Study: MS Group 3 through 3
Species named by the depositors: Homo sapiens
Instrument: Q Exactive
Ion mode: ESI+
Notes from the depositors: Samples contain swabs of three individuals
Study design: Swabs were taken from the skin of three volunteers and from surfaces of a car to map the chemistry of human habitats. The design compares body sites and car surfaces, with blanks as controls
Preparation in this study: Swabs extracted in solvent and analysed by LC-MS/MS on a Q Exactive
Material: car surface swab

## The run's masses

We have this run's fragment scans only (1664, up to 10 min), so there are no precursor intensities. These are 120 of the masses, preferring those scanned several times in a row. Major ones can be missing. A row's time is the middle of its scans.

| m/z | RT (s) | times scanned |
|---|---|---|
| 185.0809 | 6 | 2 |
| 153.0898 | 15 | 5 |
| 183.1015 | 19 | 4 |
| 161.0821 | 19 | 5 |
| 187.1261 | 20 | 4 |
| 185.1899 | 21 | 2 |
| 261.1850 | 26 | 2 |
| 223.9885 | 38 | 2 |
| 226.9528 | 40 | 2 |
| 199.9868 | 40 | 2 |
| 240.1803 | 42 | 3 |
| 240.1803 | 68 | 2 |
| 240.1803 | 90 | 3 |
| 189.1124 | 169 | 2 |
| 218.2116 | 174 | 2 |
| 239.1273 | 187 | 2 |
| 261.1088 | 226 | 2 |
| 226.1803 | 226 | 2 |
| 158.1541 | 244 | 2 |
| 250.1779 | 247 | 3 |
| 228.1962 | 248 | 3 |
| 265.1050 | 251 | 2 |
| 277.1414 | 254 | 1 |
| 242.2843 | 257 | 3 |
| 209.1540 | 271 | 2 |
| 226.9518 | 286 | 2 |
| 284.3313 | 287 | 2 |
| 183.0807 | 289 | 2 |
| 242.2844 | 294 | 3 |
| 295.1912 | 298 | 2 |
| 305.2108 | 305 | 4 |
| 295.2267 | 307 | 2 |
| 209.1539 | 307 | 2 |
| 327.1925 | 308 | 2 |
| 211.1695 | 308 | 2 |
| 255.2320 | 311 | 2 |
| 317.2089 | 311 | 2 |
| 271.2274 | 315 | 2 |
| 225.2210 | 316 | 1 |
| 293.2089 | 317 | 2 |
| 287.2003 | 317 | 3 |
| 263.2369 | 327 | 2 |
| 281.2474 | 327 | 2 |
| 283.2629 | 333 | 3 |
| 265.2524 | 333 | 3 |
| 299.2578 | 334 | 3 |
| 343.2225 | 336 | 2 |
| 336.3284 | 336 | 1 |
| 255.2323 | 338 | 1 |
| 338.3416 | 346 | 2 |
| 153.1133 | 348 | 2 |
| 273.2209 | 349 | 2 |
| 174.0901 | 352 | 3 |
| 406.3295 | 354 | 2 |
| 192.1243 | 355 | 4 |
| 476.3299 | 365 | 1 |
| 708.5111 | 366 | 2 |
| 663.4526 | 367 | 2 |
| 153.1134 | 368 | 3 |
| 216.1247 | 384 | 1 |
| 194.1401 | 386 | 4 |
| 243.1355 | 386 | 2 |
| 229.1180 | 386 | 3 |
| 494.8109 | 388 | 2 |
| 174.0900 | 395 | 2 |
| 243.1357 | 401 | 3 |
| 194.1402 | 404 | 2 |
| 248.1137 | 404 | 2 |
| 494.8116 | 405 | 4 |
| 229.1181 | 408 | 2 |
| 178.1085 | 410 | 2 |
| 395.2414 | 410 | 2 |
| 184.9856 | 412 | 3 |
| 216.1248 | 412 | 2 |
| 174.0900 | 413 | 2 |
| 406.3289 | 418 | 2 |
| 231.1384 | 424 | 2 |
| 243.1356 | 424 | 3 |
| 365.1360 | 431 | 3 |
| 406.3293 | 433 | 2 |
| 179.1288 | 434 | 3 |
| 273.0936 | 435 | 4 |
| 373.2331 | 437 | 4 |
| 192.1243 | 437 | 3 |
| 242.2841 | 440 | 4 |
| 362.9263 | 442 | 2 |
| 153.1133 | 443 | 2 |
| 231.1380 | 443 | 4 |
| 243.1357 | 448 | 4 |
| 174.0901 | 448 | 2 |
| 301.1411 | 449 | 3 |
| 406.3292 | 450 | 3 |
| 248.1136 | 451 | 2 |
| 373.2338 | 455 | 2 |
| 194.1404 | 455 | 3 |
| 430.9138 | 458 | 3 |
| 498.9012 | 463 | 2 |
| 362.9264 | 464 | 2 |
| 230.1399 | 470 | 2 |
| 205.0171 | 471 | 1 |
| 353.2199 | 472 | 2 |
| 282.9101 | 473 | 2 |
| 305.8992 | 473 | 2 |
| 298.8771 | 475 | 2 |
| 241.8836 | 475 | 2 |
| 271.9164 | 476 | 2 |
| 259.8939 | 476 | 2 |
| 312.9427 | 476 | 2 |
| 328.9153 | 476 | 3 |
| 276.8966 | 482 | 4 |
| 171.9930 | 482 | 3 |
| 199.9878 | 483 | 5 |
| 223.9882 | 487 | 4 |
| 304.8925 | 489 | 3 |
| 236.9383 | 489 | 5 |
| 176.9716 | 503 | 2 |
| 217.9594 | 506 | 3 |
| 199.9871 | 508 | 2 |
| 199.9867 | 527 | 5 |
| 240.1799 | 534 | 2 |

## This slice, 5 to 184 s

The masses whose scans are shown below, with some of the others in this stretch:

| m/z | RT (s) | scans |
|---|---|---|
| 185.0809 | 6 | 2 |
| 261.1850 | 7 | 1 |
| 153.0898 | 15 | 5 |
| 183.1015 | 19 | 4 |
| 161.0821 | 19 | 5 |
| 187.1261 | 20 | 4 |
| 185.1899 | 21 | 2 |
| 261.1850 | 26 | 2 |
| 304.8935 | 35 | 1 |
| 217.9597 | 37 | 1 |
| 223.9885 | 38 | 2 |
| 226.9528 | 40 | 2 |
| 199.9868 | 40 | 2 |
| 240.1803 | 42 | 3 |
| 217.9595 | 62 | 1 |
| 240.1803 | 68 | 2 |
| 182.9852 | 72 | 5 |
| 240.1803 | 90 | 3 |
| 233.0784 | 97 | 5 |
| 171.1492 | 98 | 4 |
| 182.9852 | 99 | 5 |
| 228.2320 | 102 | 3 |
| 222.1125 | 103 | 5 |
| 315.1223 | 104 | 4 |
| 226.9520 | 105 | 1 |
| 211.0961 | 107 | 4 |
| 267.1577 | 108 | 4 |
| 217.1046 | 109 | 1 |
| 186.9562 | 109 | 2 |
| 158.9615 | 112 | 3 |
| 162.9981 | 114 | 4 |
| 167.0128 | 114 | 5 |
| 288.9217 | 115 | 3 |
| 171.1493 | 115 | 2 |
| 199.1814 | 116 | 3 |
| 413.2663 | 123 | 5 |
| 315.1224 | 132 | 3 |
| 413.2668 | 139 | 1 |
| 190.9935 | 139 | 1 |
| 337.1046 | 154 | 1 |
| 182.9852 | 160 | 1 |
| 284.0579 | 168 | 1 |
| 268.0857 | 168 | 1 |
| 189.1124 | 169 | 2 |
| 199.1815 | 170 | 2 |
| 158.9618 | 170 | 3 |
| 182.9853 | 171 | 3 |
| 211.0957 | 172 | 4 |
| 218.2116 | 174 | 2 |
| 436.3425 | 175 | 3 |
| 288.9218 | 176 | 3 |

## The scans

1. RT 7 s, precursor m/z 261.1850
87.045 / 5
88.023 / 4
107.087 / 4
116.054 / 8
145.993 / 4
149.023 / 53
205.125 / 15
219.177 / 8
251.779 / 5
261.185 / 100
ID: Ion formula probably C17H25O2+. This spectrum alone may not be enough to confirm it.

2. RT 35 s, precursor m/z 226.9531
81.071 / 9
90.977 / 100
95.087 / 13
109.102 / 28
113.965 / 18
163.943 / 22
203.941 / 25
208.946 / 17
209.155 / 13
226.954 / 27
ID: Reads as salt cluster ion. This scan alone may not settle the call. Estimated probability 0.78.

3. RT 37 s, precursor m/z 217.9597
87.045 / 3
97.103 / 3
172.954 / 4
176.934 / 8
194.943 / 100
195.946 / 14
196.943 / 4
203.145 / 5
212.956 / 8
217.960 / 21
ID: Reads as inorganic or metal-containing ion. Estimated probability 0.80.

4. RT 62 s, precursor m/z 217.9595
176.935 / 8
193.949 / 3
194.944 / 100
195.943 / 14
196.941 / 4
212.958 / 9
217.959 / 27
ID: Reads as inorganic or metal-containing ion. Estimated probability 0.80.

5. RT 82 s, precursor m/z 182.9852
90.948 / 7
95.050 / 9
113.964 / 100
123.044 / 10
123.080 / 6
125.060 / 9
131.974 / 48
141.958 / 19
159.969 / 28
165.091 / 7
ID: Formula: undetermined. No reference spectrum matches.

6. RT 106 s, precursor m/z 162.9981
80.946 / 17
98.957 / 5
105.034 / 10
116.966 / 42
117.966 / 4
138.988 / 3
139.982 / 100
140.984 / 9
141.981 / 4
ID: Reads as inorganic or metal-containing ion. Estimated probability 0.80.

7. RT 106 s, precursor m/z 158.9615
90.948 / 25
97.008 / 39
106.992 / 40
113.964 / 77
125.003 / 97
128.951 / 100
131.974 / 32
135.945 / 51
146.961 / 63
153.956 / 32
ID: Reads as salt cluster ion. Estimated probability 0.80.

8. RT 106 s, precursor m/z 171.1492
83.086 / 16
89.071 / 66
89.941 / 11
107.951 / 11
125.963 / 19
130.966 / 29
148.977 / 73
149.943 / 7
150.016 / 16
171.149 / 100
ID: Ion formula probably C9H19N2O+.

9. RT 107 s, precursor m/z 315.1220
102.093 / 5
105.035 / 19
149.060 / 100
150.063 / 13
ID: Ion formula probably C18H19O5+. Another ion of the same compound would help confirm this. Estimated probability 0.71.
Annotated peaks:
149.060 = C9H9O2+

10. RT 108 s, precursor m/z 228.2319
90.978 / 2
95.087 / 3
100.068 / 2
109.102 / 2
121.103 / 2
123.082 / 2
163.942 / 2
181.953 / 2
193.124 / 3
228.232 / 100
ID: Ion formula probably C14H30NO+.

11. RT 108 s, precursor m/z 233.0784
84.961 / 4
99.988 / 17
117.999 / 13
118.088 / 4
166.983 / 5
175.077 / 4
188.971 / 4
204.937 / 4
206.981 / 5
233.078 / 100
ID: Ion formula C11H14NaO4+; adduct and structure open. Another ion of the same compound would help confirm this.

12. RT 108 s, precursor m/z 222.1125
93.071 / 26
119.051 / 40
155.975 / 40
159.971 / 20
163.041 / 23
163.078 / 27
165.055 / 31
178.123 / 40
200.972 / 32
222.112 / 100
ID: Ion formula C12H16NO3+; adduct and structure open. Some main peaks are unassigned, so the spectrum may be mixed.

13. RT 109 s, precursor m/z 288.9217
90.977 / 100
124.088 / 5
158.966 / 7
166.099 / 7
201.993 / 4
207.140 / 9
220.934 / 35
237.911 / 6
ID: Reads as inorganic or metal-containing ion. Estimated probability 0.80.

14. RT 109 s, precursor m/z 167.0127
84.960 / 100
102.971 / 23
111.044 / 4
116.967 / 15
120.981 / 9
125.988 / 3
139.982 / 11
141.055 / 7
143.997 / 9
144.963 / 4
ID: Reads as inorganic or metal-containing ion. Estimated probability 0.80.

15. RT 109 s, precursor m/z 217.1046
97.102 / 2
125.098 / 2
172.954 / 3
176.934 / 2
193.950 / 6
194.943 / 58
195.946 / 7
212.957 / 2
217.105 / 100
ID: Reads as inorganic or metal-containing ion. Estimated probability 0.80.

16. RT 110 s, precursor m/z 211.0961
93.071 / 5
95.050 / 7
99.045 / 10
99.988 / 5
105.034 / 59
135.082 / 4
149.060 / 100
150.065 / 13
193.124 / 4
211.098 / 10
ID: [M+H]+ of C11H14O4; a weak lead is 2-(2-Hydroxyethoxy)ethyl benzoate, O=C(OCCOCCO)c1ccccc1 or something close to it. Estimated probability 0.52. Class: Benzene and substituted derivatives.
Annotated peaks:
95.050 = C6H7O+
105.034 = C7H5O+
149.060 = C9H9O2+ (C2H6O2 lost)
211.098 = C11H15O4+ precursor
Candidates for C11H14O4 [M+H]+, with the chance of each:
2-(2-Hydroxyethoxy)ethyl benzoate, O=C(OCCOCCO)c1ccccc1: 0.43
something else: 0.57

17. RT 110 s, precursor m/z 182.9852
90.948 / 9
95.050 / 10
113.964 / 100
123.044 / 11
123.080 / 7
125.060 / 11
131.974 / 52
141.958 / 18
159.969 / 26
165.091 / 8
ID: Reads as iron adduct ion (FeC5H7N2O2+). Estimated probability 0.93.

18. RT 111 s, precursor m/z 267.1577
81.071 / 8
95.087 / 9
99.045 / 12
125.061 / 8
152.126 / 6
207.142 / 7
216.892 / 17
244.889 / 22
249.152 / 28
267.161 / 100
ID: Ion formula probably C15H23O4+. This scan alone may not settle the call.

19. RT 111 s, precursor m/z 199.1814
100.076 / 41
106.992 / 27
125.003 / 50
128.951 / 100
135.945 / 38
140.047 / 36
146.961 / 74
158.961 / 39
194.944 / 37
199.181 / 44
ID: Ion formula probably C11H23N2O+. This spectrum alone may not be enough to confirm it. Some main peaks are unassigned, so the spectrum may be mixed.

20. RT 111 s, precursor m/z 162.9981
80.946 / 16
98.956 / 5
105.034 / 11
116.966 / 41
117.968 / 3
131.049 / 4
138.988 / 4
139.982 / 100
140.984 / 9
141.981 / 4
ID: Reads as inorganic or metal-containing ion. Estimated probability 0.80.

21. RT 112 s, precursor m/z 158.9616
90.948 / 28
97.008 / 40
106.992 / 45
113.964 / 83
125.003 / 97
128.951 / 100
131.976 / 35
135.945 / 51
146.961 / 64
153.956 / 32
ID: Reads as salt cluster ion. Estimated probability 0.80.

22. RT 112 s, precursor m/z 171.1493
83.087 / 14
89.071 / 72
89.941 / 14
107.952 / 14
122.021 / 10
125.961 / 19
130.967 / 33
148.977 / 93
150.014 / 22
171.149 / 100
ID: Ion formula probably C9H19N2O+. Some main peaks are unassigned, so the spectrum may be mixed.

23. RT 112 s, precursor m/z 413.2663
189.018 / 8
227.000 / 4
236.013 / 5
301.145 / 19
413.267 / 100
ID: Ion formula probably C24H38NaO4+.

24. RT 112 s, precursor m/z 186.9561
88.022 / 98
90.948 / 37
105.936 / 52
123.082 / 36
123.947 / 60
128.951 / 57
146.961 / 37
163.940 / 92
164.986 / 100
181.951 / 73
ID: Reads as inorganic or metal-containing ion. Estimated probability 0.80.

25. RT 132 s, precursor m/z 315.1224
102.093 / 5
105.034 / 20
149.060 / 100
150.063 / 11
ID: [M+H]+ of C18H18O5; probably Diethylene glycol dibenzoate, O=C(OCCOCCOC(=O)c1ccccc1)c1ccccc1 or a near isomer. Estimated probability 0.89.
Annotated peaks:
105.034 = C7H5O+
149.060 = C9H9O2+
Candidates for C18H18O5 [M+H]+, with the chance of each:
Diethylene glycol dibenzoate, O=C(OCCOCCOC(=O)c1ccccc1)c1ccccc1: 0.42
something else: 0.58

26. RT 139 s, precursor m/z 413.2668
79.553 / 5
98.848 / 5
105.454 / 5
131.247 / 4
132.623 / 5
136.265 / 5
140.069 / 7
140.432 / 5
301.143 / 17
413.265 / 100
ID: Ion formula C24H38NaO4+; adduct and structure open. This scan alone may not settle the call.

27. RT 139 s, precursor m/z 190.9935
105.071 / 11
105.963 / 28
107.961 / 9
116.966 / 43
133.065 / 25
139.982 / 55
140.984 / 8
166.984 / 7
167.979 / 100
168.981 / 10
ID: Reads as inorganic or metal-containing ion. Estimated probability 0.80.

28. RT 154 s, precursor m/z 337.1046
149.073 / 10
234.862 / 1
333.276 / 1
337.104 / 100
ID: Ion formula C18H18NaO5+; adduct and structure open. Another ion of the same compound would help confirm this.

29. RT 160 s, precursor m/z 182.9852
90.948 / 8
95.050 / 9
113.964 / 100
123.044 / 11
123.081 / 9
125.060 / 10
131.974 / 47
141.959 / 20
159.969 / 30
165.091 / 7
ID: Formula: undetermined. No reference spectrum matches.

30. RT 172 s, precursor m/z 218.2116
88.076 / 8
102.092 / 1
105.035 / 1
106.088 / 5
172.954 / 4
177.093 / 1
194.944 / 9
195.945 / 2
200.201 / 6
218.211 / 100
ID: Ion formula C12H28NO2+; adduct and structure open.

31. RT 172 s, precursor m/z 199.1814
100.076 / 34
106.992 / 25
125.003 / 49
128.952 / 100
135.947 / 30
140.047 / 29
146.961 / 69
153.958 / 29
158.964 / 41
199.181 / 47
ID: Ion formula probably C11H23N2O+. This spectrum alone may not be enough to confirm it. Some main peaks are unassigned, so the spectrum may be mixed.

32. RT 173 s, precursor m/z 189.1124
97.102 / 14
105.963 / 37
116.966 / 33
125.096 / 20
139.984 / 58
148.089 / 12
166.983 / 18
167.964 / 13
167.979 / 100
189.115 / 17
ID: Ion formula probably C9H17O4+. Some main peaks are unassigned, so the spectrum may be mixed.

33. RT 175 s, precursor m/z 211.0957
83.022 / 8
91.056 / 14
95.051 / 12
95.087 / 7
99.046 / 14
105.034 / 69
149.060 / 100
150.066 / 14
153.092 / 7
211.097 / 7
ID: [M+H]+ of C11H14O4; a weak lead is 2-(2-Hydroxyethoxy)ethyl benzoate, O=C(OCCOCCO)c1ccccc1 or something close to it. Estimated probability 0.51. Class: Benzene and substituted derivatives.
Annotated peaks:
95.087 = C7H11+
105.034 = C7H5O+
149.060 = C9H9O2+ (C2H6O2 lost)
211.097 = C11H15O4+ precursor
Candidates for C11H14O4 [M+H]+, with the chance of each:
2-(2-Hydroxyethoxy)ethyl benzoate, O=C(OCCOCCO)c1ccccc1: 0.41
something else: 0.59

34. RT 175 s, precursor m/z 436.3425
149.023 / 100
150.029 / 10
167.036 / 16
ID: Ion C26H46NO4+, likely [M+NH4]+ of C26H42O4; structure open. Estimated probability 0.84. Class: Benzene and substituted derivatives.
Annotated peaks:
149.023 = C8H5O3+
Candidates for C26H42O4 [M+NH4]+, with the chance of each:
Dinonyl phthalate, CCCCCCCCCOC(=O)c1ccccc1C(=O)OCCCCCCCCC: 0.10
dinonan-2-yl benzene-1,3-dicarboxylate, CCCCCCCC(C)OC(=O)c1cccc(C(=O)OC(C)CCCCCCC)c1: 0.03
Di(2,6-dimethyl-4-heptyl) phthalate, CC(C)CC(CC(C)C)OC(=O)c1ccccc1C(=O)OC(CC(C)C)CC(C)C: 0.03
something else: 0.84

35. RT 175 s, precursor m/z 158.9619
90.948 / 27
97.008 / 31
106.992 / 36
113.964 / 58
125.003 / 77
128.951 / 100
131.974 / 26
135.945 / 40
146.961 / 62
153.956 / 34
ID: Reads as salt cluster ion. Estimated probability 0.80.

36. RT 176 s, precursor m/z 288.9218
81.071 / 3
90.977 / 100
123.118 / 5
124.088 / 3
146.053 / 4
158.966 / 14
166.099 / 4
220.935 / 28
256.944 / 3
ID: Reads as inorganic or metal-containing ion. Estimated probability 0.80.

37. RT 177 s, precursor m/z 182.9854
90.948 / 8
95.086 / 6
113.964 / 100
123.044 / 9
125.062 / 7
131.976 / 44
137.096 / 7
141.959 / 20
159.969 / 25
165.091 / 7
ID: Formula: undetermined. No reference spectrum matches.

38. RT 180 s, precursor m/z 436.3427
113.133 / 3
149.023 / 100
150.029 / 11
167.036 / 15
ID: Ion C26H46NO4+, likely [M+NH4]+ of C26H42O4; structure open. Estimated probability 0.84. Class: Benzene and substituted derivatives.
Annotated peaks:
149.023 = C8H5O3+
Candidates for C26H42O4 [M+NH4]+, with the chance of each:
Dinonyl phthalate, CCCCCCCCCOC(=O)c1ccccc1C(=O)OCCCCCCCCC: 0.10
dinonan-2-yl benzene-1,3-dicarboxylate, CCCCCCCC(C)OC(=O)c1cccc(C(=O)OC(C)CCCCCCC)c1: 0.03
Di(2,6-dimethyl-4-heptyl) phthalate, CC(C)CC(CC(C)C)OC(=O)c1ccccc1C(=O)OC(CC(C)C)CC(C)C: 0.03
something else: 0.84

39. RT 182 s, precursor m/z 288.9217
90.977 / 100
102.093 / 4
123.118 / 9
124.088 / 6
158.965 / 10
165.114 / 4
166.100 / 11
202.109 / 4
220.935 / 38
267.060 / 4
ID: Reads as inorganic or metal-containing ion. Estimated probability 0.80.

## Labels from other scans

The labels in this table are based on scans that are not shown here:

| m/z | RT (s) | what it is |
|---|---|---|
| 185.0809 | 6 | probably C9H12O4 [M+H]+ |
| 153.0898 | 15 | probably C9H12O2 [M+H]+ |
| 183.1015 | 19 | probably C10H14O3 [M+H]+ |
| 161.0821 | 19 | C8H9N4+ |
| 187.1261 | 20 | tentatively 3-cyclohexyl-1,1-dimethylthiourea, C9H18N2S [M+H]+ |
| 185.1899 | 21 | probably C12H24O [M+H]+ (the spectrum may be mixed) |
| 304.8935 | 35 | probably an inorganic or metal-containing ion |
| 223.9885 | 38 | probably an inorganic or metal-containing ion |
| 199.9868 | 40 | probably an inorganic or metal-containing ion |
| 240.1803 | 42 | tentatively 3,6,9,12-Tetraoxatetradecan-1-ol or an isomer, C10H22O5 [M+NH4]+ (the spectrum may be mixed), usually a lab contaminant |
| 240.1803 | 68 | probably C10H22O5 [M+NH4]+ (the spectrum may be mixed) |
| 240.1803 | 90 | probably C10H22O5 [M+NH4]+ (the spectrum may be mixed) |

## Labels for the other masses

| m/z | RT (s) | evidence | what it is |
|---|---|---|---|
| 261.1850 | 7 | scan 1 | tentatively C17H25O2+ |
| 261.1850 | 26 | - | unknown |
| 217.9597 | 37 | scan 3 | probably an inorganic or metal-containing ion |
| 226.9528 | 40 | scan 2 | probably a salt cluster ion |
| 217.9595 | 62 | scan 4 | probably an inorganic or metal-containing ion |
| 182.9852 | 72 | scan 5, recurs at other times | unknown (perhaps background, or a peak's tail) |
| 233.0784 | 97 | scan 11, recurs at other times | probably C11H14NaO4+ (perhaps background, or a peak's tail) |
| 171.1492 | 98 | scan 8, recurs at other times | tentatively C9H19N2O+ (perhaps background, or a peak's tail) |
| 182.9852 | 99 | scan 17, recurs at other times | probably an iron adduct ion (perhaps background, or a peak's tail) |
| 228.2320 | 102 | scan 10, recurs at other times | tentatively C14H30NO+ (perhaps background, or a peak's tail) |
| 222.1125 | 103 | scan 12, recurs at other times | probably C12H16NO3+ (the spectrum may be mixed) (perhaps background, or a peak's tail) |
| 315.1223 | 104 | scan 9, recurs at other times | tentatively C18H19O5+ (perhaps background, or a peak's tail) |
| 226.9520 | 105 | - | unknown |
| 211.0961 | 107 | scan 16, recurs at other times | tentatively 2-(2-Hydroxyethoxy)ethyl benzoate or an isomer, C11H14O4 [M+H]+, usually a lab contaminant (perhaps background, or a peak's tail) |
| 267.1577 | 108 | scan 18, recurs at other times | tentatively C15H23O4+ (perhaps background, or a peak's tail) |
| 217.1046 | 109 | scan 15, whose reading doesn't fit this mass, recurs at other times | unknown (perhaps background, or a peak's tail) |
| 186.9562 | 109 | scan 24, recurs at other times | probably an inorganic or metal-containing ion (perhaps background, or a peak's tail) |
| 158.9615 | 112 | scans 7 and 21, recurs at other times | probably a salt cluster ion (perhaps background, or a peak's tail) |
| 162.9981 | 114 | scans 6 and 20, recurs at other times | probably an inorganic or metal-containing ion (perhaps background, or a peak's tail) |
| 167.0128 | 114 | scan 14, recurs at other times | probably an inorganic or metal-containing ion (perhaps background, or a peak's tail) |
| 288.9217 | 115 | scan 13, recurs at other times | probably an inorganic or metal-containing ion (perhaps background, or a peak's tail) |
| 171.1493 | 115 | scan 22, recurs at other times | tentatively C9H19N2O+ (the spectrum may be mixed) (perhaps background, or a peak's tail) |
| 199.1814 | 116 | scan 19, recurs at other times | tentatively C11H23N2O+ (the spectrum may be mixed) (perhaps background, or a peak's tail) |
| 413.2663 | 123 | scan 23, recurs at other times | tentatively C24H38NaO4+ (perhaps background, or a peak's tail) |
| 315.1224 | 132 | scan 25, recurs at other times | likely Diethylene glycol dibenzoate or an isomer, C18H18O5 [M+H]+, usually a lab contaminant (perhaps background, or a peak's tail) |
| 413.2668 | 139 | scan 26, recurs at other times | probably C24H38NaO4+ (perhaps background, or a peak's tail) |
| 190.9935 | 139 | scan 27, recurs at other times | probably an inorganic or metal-containing ion (perhaps background, or a peak's tail) |
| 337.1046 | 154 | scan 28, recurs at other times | probably C18H18NaO5+ (perhaps background, or a peak's tail) |
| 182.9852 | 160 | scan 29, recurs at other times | unknown (perhaps background, or a peak's tail) |
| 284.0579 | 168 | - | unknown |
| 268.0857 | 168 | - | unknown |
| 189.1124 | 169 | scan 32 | tentatively C9H17O4+ (the spectrum may be mixed) |
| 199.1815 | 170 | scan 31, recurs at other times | tentatively C11H23N2O+ (the spectrum may be mixed) (perhaps background, or a peak's tail) |
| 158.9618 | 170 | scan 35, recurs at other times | probably a salt cluster ion (perhaps background, or a peak's tail) |
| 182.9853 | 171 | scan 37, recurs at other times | unknown (perhaps background, or a peak's tail) |
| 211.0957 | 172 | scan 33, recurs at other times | tentatively 2-(2-Hydroxyethoxy)ethyl benzoate or an isomer, C11H14O4 [M+H]+, usually a lab contaminant (perhaps background, or a peak's tail) |
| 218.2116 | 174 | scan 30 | probably C12H28NO2+ |
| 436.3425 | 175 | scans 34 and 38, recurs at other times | probably C26H42O4 [M+NH4]+ (perhaps background, or a peak's tail) |
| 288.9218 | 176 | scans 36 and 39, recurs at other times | probably an inorganic or metal-containing ion (perhaps background, or a peak's tail) |